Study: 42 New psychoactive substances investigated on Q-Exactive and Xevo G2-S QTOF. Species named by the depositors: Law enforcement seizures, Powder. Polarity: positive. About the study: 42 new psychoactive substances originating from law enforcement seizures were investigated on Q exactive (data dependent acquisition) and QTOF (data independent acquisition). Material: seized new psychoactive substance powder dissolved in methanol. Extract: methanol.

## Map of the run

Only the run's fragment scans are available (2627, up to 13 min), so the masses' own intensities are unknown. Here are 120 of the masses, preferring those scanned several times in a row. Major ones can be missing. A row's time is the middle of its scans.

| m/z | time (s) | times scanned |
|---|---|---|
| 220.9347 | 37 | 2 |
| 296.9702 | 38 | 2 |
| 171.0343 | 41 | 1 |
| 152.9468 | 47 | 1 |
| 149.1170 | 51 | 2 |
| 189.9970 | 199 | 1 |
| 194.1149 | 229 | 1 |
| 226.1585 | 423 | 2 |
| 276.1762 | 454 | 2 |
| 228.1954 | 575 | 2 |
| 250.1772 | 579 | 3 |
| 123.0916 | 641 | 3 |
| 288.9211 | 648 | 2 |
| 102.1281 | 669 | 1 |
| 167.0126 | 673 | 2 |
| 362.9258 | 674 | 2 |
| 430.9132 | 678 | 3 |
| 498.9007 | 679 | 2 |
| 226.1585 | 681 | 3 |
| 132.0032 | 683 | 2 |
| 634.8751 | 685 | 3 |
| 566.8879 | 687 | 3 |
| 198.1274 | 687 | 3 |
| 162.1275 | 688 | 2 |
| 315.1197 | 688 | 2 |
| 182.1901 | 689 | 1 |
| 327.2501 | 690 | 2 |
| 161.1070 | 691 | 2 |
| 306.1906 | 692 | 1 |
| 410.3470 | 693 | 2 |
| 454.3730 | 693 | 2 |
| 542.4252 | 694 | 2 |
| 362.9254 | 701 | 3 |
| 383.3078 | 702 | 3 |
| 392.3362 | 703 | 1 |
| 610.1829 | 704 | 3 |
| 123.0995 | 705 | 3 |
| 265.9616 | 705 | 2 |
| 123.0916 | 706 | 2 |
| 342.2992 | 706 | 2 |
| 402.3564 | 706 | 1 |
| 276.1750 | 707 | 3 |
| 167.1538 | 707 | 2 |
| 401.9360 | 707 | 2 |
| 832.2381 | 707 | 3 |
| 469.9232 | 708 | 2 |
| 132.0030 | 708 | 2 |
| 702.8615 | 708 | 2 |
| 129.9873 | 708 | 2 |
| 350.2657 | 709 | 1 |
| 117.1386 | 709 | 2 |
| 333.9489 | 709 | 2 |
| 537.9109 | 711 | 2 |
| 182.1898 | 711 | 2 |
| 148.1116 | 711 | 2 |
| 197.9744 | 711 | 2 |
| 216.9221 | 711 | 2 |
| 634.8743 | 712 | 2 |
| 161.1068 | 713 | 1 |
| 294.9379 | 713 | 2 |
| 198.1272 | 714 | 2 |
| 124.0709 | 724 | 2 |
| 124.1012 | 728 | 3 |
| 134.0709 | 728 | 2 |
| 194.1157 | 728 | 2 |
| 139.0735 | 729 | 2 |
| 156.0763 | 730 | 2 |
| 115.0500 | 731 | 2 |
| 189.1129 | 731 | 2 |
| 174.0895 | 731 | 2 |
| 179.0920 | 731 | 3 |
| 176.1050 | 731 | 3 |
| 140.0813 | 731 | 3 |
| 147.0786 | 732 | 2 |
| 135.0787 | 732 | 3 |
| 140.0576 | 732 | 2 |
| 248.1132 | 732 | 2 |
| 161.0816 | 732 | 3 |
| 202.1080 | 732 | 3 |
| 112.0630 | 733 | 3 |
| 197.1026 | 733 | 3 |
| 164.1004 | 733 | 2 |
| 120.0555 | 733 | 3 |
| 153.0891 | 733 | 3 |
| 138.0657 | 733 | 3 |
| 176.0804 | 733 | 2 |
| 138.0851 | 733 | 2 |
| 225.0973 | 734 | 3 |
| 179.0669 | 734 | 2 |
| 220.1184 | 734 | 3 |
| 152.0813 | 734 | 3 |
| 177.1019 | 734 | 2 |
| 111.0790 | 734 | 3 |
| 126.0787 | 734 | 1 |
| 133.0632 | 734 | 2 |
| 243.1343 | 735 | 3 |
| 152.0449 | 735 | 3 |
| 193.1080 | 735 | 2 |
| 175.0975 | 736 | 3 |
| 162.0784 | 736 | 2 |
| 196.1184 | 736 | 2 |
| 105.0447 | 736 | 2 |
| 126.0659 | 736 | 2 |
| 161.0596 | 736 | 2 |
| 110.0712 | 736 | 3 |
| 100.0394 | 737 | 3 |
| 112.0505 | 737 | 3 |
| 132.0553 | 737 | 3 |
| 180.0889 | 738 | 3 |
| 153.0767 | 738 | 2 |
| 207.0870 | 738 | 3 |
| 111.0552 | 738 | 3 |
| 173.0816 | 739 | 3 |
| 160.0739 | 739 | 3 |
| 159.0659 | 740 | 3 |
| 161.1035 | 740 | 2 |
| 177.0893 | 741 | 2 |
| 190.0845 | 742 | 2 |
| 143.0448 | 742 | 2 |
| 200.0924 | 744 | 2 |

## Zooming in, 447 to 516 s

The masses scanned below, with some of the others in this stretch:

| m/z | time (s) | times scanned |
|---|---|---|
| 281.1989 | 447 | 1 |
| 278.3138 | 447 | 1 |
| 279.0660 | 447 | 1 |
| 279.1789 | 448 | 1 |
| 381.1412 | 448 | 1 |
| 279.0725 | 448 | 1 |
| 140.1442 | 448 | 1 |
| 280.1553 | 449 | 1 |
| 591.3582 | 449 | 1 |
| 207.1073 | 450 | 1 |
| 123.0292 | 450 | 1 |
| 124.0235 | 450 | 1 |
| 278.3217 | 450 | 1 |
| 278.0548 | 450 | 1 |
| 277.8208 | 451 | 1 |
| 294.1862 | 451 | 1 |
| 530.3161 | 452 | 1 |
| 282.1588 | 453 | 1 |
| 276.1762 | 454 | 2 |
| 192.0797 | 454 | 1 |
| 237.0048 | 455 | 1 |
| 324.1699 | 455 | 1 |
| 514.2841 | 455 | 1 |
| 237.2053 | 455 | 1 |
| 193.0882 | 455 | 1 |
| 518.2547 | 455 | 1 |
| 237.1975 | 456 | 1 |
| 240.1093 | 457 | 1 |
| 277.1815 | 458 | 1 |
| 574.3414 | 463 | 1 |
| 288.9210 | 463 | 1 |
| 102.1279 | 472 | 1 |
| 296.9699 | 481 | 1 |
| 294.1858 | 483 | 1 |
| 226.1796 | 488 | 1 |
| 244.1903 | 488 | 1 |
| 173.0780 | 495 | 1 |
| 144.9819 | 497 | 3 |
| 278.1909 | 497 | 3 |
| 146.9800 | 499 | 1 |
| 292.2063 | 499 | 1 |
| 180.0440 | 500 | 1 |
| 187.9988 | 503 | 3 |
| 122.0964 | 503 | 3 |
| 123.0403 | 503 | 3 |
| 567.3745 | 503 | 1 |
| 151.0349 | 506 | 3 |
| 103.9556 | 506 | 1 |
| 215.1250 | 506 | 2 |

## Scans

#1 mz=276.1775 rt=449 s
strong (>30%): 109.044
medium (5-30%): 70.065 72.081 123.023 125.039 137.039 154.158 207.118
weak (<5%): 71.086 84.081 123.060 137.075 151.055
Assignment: Fragments with one fitting formula: 72.081 C4H10N+, 70.065 C4H8N+. Often a marker: 70.065 (proline immonium); isomers are possible.

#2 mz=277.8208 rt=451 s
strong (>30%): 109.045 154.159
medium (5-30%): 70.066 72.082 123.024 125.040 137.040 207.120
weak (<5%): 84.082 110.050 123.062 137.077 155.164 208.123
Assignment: Fragments with one fitting formula: 72.082 C4H10N+, 70.066 C4H8N+. Often a marker: 70.066 (proline immonium); isomers are possible.

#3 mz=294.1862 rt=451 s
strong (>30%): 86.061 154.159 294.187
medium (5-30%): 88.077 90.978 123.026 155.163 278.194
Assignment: Candidate ion formulas, none certain: C20H24NO+, score 0.84. If right, neutral C20H23NO, [M+H]+. If C20H24NO+: fragments: 88.077 C4H10NO+, 86.061 C4H8NO+.

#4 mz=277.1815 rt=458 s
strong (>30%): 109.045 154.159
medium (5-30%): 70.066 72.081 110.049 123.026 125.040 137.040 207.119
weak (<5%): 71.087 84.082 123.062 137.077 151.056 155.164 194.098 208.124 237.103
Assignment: Fragments with one fitting formula: 154.159 C10H20N+, 72.081 C4H10N+, 70.066 C4H8N+.

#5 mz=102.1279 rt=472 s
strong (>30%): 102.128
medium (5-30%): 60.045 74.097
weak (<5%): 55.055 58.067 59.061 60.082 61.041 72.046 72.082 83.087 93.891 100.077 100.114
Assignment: C6H16N+; most likely C6H15N as [M+H]+. No structure assigned.

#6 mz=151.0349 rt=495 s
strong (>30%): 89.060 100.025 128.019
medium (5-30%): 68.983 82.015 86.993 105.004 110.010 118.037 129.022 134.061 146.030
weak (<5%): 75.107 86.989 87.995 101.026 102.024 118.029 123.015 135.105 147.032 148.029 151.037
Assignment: Reads as magnesium adduct ion (MgC5H7N2O2+). (p = 0.79)

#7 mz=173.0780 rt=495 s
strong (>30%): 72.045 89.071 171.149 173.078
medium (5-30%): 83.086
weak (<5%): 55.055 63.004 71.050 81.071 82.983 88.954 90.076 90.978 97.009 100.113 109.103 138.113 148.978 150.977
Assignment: Composition C6H14NaO4+; not identified further. Another ion of the same compound would help confirm this. Much of the strong signal is not assigned to this ion.

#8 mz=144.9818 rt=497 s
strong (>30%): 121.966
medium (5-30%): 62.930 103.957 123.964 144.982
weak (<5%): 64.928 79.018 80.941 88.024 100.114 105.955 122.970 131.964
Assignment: Likely inorganic or metal-containing ion. (p = 0.80)

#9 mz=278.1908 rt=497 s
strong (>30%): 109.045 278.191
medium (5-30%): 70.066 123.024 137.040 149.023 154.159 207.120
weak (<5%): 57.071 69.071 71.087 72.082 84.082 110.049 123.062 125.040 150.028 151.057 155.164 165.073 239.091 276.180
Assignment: Likely 1-(4-fluorophenyl)-2-pyrrolidin-1-ylheptan-1-one, CCCCCC(C(=O)c1ccc(F)cc1)N1CCCC1 (C17H24FNO, [M+H]+). (p = 0.72).
Annotated peaks:
- m/z 278.191 C17H25FNO+ precursor
- m/z 207.120 C13H16FO+ from *C(CCCCC)C(=O)c1ccc(F)cc1
- m/z 154.159 C10H20N+ from *C(CCCCC)N1CCCC1
- m/z 109.045 C7H6F+ fluorobenzyl
- m/z 84.082 C5H10N+
- m/z 72.082 C4H10N+ from *N1CCCC1
- m/z 70.066 C4H8N+ pyrrolinium (proline/pyrrolidine immonium)
Ranked candidates for C17H24FNO [M+H]+:
- 1-(4-fluorophenyl)-2-pyrrolidin-1-ylheptan-1-one, CCCCCC(C(=O)c1ccc(F)cc1)N1CCCC1, p=0.72
- something else, p=0.28

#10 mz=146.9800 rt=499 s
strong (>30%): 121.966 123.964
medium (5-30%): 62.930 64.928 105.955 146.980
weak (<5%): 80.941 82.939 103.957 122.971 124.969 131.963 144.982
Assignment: Likely inorganic or metal-containing ion. (p = 0.80)

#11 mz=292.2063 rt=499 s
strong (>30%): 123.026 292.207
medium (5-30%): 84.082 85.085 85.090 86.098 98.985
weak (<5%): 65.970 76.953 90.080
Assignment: Fragments with one fitting formula: 86.098 C5H12N+, 84.082 C5H10N+. Often a marker: 86.098 (leucine or isoleucine immonium), 84.082 (lysine or pipecolate immonium); isomers are possible.

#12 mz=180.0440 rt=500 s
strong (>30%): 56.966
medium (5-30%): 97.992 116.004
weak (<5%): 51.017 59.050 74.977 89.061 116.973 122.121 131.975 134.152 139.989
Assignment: Reads as calcium adduct ion (CaC6H10N3O+). (p = 0.90)

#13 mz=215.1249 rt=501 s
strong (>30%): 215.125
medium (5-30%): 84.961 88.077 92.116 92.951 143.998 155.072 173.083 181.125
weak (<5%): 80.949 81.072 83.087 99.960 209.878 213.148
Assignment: Unknown.

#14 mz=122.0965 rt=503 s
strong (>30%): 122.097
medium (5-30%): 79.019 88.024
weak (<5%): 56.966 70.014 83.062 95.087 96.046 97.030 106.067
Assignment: Composition C8H12N+; not identified further. A better scan would help confirm this.

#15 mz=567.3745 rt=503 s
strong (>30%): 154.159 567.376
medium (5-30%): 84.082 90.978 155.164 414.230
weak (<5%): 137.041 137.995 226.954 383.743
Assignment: Fragments with one fitting formula: 154.159 C10H20N+, 84.082 C5H10N+.

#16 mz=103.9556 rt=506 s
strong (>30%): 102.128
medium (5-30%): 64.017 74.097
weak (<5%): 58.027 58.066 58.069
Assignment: No confident match or formula.

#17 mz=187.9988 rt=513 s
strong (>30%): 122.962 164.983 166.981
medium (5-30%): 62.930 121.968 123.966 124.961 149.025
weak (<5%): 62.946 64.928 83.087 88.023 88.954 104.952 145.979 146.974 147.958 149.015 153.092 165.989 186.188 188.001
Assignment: Likely inorganic or metal-containing ion. (p = 0.80)

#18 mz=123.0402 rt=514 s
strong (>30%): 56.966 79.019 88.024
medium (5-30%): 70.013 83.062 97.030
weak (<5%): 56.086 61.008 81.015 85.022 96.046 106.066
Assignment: No confident match or formula.

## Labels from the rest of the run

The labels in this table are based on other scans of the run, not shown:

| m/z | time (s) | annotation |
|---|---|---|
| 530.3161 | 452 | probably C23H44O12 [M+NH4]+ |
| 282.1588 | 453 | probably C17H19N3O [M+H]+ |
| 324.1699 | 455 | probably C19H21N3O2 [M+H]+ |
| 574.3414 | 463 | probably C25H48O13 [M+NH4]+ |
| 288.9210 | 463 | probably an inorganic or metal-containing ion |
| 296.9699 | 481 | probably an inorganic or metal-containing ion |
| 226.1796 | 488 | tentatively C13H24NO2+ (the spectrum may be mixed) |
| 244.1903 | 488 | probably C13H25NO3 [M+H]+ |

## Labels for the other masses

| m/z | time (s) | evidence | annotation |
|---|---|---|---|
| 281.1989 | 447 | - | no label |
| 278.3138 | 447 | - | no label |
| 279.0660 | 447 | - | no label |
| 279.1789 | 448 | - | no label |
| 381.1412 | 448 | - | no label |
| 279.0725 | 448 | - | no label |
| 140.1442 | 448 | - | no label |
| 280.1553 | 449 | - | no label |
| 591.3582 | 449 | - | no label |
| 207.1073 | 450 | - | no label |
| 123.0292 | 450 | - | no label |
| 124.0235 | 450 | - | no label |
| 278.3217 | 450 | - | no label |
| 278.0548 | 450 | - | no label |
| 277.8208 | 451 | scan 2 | no label |
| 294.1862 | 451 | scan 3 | no label |
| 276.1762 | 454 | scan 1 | no label |
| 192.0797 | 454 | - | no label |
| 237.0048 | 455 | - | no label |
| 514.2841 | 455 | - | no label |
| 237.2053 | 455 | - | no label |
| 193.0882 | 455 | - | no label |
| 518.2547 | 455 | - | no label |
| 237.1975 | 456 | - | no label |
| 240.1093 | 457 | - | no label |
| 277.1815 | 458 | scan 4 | no label |
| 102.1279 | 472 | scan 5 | probably C6H15N [M+H]+ |
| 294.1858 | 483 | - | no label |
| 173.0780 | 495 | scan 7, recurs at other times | probably C6H14NaO4+ (the spectrum may be mixed) (perhaps background, or a peak's tail) |
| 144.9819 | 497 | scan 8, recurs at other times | probably an inorganic or metal-containing ion (perhaps background, or a peak's tail) |
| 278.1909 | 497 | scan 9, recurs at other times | likely 1-(4-fluorophenyl)-2-pyrrolidin-1-ylheptan-1-one, C17H24FNO [M+H]+ (perhaps background, or a peak's tail) |
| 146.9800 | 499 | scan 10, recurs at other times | probably an inorganic or metal-containing ion (perhaps background, or a peak's tail) |
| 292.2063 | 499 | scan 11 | no label |
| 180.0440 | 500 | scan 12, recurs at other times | probably a calcium adduct ion (perhaps background, or a peak's tail) |
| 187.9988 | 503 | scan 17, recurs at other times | probably an inorganic or metal-containing ion (perhaps background, or a peak's tail) |
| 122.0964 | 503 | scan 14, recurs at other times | probably C8H12N+ (perhaps background, or a peak's tail) |
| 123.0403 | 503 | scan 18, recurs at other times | no label (perhaps background, or a peak's tail) |
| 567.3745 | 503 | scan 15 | no label |
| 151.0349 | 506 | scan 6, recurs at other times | probably a magnesium adduct ion (perhaps background, or a peak's tail) |
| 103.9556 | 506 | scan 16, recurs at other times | no label (perhaps background, or a peak's tail) |
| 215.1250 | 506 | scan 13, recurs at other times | no label (perhaps background, or a peak's tail) |